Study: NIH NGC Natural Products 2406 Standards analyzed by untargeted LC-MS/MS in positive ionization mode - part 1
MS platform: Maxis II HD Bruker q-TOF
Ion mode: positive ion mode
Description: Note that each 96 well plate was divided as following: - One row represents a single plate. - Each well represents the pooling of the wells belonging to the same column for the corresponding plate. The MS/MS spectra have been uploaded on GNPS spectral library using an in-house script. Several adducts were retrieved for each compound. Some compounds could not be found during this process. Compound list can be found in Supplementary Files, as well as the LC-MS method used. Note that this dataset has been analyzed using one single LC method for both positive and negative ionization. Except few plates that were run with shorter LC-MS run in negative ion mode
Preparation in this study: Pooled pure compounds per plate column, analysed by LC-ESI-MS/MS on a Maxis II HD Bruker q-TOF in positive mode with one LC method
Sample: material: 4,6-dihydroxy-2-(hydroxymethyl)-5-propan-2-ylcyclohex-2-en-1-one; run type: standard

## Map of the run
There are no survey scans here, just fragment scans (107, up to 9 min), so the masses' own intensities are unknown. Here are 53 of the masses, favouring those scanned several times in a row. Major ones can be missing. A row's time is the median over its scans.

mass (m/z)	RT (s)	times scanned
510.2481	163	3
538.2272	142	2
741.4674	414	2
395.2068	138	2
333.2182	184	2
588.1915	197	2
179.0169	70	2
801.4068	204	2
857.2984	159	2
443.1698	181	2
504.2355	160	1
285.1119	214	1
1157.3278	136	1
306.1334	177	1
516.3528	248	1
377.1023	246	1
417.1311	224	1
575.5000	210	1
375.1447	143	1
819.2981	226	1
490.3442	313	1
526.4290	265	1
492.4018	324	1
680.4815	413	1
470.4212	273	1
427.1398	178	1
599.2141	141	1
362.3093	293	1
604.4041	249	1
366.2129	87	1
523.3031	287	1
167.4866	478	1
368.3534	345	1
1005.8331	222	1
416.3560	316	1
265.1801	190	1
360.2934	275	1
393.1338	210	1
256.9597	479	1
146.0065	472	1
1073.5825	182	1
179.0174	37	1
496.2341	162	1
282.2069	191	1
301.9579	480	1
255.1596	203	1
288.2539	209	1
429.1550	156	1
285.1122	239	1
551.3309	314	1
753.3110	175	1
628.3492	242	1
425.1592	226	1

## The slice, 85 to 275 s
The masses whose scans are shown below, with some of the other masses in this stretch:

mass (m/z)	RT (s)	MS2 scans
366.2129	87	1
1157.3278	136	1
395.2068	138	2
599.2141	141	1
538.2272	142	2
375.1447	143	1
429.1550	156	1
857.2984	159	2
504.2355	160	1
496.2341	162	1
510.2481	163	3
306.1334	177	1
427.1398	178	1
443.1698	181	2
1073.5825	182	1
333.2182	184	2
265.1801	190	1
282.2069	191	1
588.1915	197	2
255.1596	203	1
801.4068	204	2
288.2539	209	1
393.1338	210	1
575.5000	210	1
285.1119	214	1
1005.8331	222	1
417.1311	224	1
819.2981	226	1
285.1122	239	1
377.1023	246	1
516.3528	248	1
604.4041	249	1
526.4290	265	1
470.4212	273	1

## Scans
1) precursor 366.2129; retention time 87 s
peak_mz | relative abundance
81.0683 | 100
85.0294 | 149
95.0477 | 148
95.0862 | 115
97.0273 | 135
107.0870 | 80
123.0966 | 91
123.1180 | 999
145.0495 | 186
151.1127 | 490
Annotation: Likely formula C16H28O8 ([M+NH4]+, ion C16H32NO8+).
Fragment ions:
- m/z 81.0683 C6H9+
- m/z 85.0294 C4H5O2+
- m/z 95.0477 C6H7O+
- m/z 95.0862 C7H11+
- m/z 97.0273 C5H5O2+
- m/z 107.0870 C8H11+
- m/z 123.1180 C9H15+
- m/z 145.0495 C6H9O4+
- m/z 151.1127 C10H15O+

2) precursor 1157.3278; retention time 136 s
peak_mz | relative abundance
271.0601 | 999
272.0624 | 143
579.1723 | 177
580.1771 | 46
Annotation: Composition C54H61O28+; not identified further.
Fragment ions:
- m/z 271.0601 C15H11O5+

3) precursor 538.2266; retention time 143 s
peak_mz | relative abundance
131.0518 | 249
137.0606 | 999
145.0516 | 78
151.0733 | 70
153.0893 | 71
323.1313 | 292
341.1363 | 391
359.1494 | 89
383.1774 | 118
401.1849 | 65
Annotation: Best ion formula, uncertain: C26H36NO11+.
Fragment ions:
- m/z 137.0606 C8H9O2+
- m/z 153.0893 C9H13O2+
- m/z 323.1313 C13H23O9+
- m/z 341.1363 C20H21O5+
- m/z 359.1494 C20H23O6+

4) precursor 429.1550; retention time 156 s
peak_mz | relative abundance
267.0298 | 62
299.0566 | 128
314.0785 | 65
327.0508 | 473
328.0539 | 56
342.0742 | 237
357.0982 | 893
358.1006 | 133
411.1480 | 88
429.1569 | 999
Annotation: Composition C23H25O8+; not identified further.
Fragment ions:
- m/z 299.0566 C16H11O6+
- m/z 327.0508 C17H11O7+
- m/z 357.0982 C19H17O7+ (C4H8O lost)
- m/z 411.1480 C23H23O7+ (H2O lost)
- m/z 429.1569 C23H25O8+ (precursor)

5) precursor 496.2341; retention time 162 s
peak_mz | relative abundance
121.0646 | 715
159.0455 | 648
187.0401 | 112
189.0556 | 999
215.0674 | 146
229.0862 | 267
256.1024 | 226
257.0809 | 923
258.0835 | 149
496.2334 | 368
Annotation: Best ion formula, uncertain: C28H34NO7+.
Fragment ions:
- m/z 121.0646 C8H9O+
- m/z 159.0455 C10H7O2+
- m/z 187.0401 C11H7O3+
- m/z 189.0556 C11H9O3+
- m/z 229.0862 C14H13O3+
- m/z 257.0809 C15H13O4+
- m/z 496.2334 C28H34NO7+ (precursor)

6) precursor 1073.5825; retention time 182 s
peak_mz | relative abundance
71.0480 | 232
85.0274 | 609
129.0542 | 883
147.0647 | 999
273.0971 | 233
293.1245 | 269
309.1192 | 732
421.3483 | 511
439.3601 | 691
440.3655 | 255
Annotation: [M+H]+ of C54H88O21; a weak lead is CC1OC(OC2C(CO)OC(OC3C(O)C(C)OC(OC4CCC5(C)C(CCC6(C)C5C=CC57OCC8(CCC(C)(C)CC85)CCC67C)C4(C)CO)C3OC3OC(CO)C(O)C(O)C3O)C(O)C2O)C(O)C(O)C1O or something close to it. Likely class: Prenol lipids.
Chance of each structure for C54H88O21 [M+H]+:
- CC1OC(OC2C(CO)OC(OC3C(O)C(C)OC(OC4CCC5(C)C(CCC6(C)C5C=CC57OCC8(CCC(C)(C)CC85)CCC67C)C4(C)CO)C3OC3OC(CO)C(O)C(O)C3O)C(O)C2O)C(O)C(O)C1O 0.13
- something else 0.87
Fragment ions:
- m/z 71.0480 C4H7O+
- m/z 85.0274 C4H5O2+
- m/z 129.0542 C6H9O3+
- m/z 147.0647 C6H11O4+
- m/z 273.0971 C12H17O7+
- m/z 293.1245 C12H21O8+
- m/z 309.1192 C12H21O9+
- m/z 439.3601 C30H47O2+

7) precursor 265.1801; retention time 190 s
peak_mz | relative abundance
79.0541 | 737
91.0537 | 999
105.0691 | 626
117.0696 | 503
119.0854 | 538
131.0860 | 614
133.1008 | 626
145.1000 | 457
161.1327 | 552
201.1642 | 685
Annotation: Composition C16H25O3+; not identified further.
Chance of each structure for C16H24O3 [M+H]+:
- 4-epi-brefeldin C, CC1CCCC=CC2CCCC2C(O)C=CC(=O)O1 0.33
- CC1CCCC=CC2CC(O)CC2CC=CC(=O)O1 0.17
- 6-hydroxy-16-methyl-1-oxacyclohexadeca-3,11,13-trien-2-one, CC1CC=CC=CCCCCC(O)CC=CC(=O)O1 0.10
- something else 0.40
Fragment ions:
- m/z 79.0541 C6H7+
- m/z 91.0537 C7H7+
- m/z 105.0691 C8H9+
- m/z 117.0696 C9H9+
- m/z 119.0854 C9H11+
- m/z 131.0860 C10H11+
- m/z 133.1008 C10H13+
- m/z 145.1000 C11H13+
- m/z 161.1327 C12H17+
- m/z 201.1642 C15H21+ (CH2O2 + H2O lost)

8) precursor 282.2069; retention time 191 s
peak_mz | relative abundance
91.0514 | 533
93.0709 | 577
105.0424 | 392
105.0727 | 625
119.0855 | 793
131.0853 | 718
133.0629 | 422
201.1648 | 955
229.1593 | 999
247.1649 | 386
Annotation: Composition C16H28NO3+; not identified further.
Fragment ions:
- m/z 93.0709 C7H9+
- m/z 119.0855 C9H11+
- m/z 131.0853 C10H11+
- m/z 133.0629 C9H9O+
- m/z 201.1648 C15H21+
- m/z 229.1593 C16H21O+ (2 H2O + NH3 lost)

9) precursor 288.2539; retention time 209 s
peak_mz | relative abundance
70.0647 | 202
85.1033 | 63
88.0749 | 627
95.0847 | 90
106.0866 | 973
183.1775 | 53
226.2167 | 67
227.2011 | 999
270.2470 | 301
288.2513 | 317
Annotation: Lauryl diethanolamide, CCCCCCCCCCCC(=O)N(CCO)CCO or a close isomer (C16H33NO3, [M+H]+). Likely class: Fatty Acyls.
Chance of each structure for C16H33NO3 [M+H]+:
- Lauryl diethanolamide, CCCCCCCCCCCC(=O)N(CCO)CCO 0.15
- something else 0.85
Fragment ions:
- m/z 70.0647 C4H8N+
- m/z 88.0749 C4H10NO+
- m/z 95.0847 C7H11+
- m/z 106.0866 C4H12NO2+
- m/z 226.2167 C14H28NO+ (C2H6O2 lost)
- m/z 227.2011 C14H27O2+ (C2H7NO lost)
- m/z 288.2513 C16H34NO3+ (precursor)

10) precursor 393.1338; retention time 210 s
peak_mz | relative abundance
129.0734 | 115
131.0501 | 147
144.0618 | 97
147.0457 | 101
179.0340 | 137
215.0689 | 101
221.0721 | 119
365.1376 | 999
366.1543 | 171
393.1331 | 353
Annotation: Likely formula C23H22O7 ([M+H-H2O]+, ion C23H21O6+). Likely class: Isoflavonoids. This scan alone may not settle the call.
Chance of each structure for C23H22O7 [M+H-H2O]+:
- Sarcolobine, COc1cc2c(cc1OC)C1(O)C(=O)c3ccc4c(c3OC1CO2)C1C(O4)C1(C)C 0.14
- [IIN-based: Match], C=C(C)C1Cc2c(ccc3c2OC2COc4cc(OC)c(OC)cc4C2(O)C3=O)O1 0.10
- something else 0.76
Fragment ions:
- m/z 131.0501 C9H7O+
- m/z 147.0457 C9H7O2+
- m/z 179.0340 C9H7O4+
- m/z 215.0689 C13H11O3+
- m/z 365.1376 C22H21O5+ (CO lost)
- m/z 393.1331 C23H21O6+ (precursor)

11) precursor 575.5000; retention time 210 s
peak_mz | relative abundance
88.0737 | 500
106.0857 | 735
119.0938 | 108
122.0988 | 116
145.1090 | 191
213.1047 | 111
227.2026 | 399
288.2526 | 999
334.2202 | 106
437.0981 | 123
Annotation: Appears at about the same time as scan 9, and the two masses fit one molecule, C16H33NO3, as [M+H]+ there and [2M+H]+ here. So this ion is probably C32H67N2O6+.
Fragment ions:
- m/z 106.0857 C4H12NO2+
- m/z 227.2026 C14H27O2+
- m/z 288.2526 C16H34NO3+
- m/z 334.2202 C16H32NO6+

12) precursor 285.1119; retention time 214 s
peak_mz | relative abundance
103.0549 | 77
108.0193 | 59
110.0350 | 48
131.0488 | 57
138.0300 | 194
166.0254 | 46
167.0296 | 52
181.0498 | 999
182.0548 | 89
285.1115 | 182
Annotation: Likely Flavokawain b, COc1cc(O)c(C(=O)C=Cc2ccccc2)c(OC)c1 or a close isomer (C17H16O4, [M+H]+). Likely class: Linear 1,3-diarylpropanoids.
Chance of each structure for C17H16O4 [M+H]+:
- Flavokawain b, COc1cc(O)c(C(=O)C=Cc2ccccc2)c(OC)c1 0.18
- 1-(4-hydroxy-2,6-dimethoxyphenyl)-3-phenylprop-2-en-1-one, COc1cc(O)cc(OC)c1C(=O)C=Cc1ccccc1 0.07
- something else 0.75
Fragment ions:
- m/z 103.0549 C8H7+
- m/z 131.0488 C9H7O+
- m/z 181.0498 C9H9O4+
- m/z 285.1115 C17H17O4+ (precursor)

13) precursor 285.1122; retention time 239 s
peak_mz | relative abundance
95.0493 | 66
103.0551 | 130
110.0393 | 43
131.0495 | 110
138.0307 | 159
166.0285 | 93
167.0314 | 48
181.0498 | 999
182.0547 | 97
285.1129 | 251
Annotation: Likely Flavokawain b, COc1cc(O)c(C(=O)C=Cc2ccccc2)c(OC)c1 or a close isomer (C17H16O4, [M+H]+). Likely class: Linear 1,3-diarylpropanoids.
Chance of each structure for C17H16O4 [M+H]+:
- Flavokawain b, COc1cc(O)c(C(=O)C=Cc2ccccc2)c(OC)c1 0.18
- 1-(4-hydroxy-2,6-dimethoxyphenyl)-3-phenylprop-2-en-1-one, COc1cc(O)cc(OC)c1C(=O)C=Cc1ccccc1 0.07
- something else 0.75
Fragment ions:
- m/z 95.0493 C6H7O+
- m/z 103.0551 C8H7+
- m/z 131.0495 C9H7O+
- m/z 181.0498 C9H9O4+
- m/z 285.1129 C17H17O4+ (precursor)

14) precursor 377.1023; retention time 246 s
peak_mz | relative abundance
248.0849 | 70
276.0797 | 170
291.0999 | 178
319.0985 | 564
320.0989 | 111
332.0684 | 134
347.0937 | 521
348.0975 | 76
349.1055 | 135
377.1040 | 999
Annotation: Best ion formula, uncertain: C22H17O6+.
Chance of each structure:
- Justicidin A, COc1cc2c(OC)c3c(c(-c4ccc5c(c4)OCO5)c2cc1OC)C(=O)OC3 as [M+H-H2O]+ 0.18
- Dehydromillettone, CC1(C)C=Cc2c(ccc3c(=O)c4c(oc23)COc2cc3c(cc2-4)OCO3)O1 as [M+H]+ 0.03
- Millettosin, CC1(C)C=Cc2c(ccc3c2OC2COc4cc5c(cc4C2(O)C3=O)OCO5)O1 as [M+H-H2O]+ 0.03
- something else 0.76
Fragment ions:
- m/z 291.0999 C19H15O3+ (C3H2O3 lost)
- m/z 319.0985 C20H15O4+ (C2H2O2 lost)
- m/z 347.0937 C21H15O5+ (CH2O lost)
- m/z 349.1055 C21H17O5+ (CO lost)
- m/z 377.1040 C22H17O6+ (precursor)

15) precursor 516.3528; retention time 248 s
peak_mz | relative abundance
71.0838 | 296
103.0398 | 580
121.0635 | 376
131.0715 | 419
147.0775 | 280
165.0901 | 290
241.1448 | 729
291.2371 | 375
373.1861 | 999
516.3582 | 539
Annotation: Composition C27H50NO8+; not identified further.
Fragment ions:
- m/z 71.0838 C5H11+
- m/z 103.0398 C4H7O3+
- m/z 121.0635 C8H9O+
- m/z 131.0715 C6H11O3+
- m/z 165.0901 C10H13O2+
- m/z 241.1448 C13H21O4+
- m/z 373.1861 C18H29O8+
- m/z 516.3582 C27H50NO8+ (precursor)

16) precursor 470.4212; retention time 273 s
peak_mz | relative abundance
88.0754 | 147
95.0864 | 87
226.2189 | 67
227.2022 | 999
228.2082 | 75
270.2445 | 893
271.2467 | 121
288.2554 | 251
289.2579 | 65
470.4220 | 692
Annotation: Composition C28H56NO4+; not identified further. Likely class: Fatty Acyls.
Fragment ions:
- m/z 88.0754 C4H10NO+
- m/z 95.0864 C7H11+
- m/z 226.2189 C14H28NO+
- m/z 227.2022 C14H27O2+
- m/z 270.2445 C16H32NO2+
- m/z 288.2554 C16H34NO3+
- m/z 470.4220 C28H56NO4+ (precursor)

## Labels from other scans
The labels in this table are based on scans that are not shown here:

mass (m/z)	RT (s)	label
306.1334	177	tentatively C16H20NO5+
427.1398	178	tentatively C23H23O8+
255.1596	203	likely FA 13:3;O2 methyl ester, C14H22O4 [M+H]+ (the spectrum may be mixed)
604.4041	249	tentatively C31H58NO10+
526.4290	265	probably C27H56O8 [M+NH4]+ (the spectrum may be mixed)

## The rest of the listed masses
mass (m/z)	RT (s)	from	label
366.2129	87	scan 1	probably C16H28O8 [M+NH4]+
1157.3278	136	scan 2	C54H61O28+
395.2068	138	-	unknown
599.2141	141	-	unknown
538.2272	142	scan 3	tentatively C26H36NO11+
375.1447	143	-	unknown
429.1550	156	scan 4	C23H25O8+
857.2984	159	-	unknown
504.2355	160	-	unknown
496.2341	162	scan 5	tentatively C28H34NO7+
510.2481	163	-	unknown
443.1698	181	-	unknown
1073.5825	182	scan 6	tentatively CC1OC(OC2C(CO)OC(OC3C(O)C(C)OC(OC4CCC5(C)C(CCC6(C)C5C=CC57OCC8(CCC(C)(C)CC85)CCC67C)C4(C)CO)C3OC3OC(CO)C(O)C(O)C3O)C(O)C2O)C(O)C(O)C1O or an isomer, C54H88O21 [M+H]+
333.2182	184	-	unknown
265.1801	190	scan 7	C16H25O3+
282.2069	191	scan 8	C16H28NO3+
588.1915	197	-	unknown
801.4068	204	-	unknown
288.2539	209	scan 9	Lauryl diethanolamide or an isomer, C16H33NO3 [M+H]+, usually a lab contaminant
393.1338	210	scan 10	probably C23H22O7 [M+H-H2O]+
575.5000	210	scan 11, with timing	probably [2M+H]+ of the molecule that gives 288.2539 (Lauryl diethanolamide or an isomer), usually a lab contaminant
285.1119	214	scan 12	likely Flavokawain b or an isomer, C17H16O4 [M+H]+
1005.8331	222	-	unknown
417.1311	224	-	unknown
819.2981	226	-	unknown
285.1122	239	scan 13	likely Flavokawain b or an isomer, C17H16O4 [M+H]+
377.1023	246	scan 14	tentatively C22H17O6+
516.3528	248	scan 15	C27H50NO8+
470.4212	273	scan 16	C28H56NO4+

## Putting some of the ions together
- At 209 s, 2 masses probably come from one molecule, Lauryl diethanolamide or an isomer (C16H33NO3), usually a lab contaminant: 288.2539 [M+H]+ and 575.5000 [2M+H]+.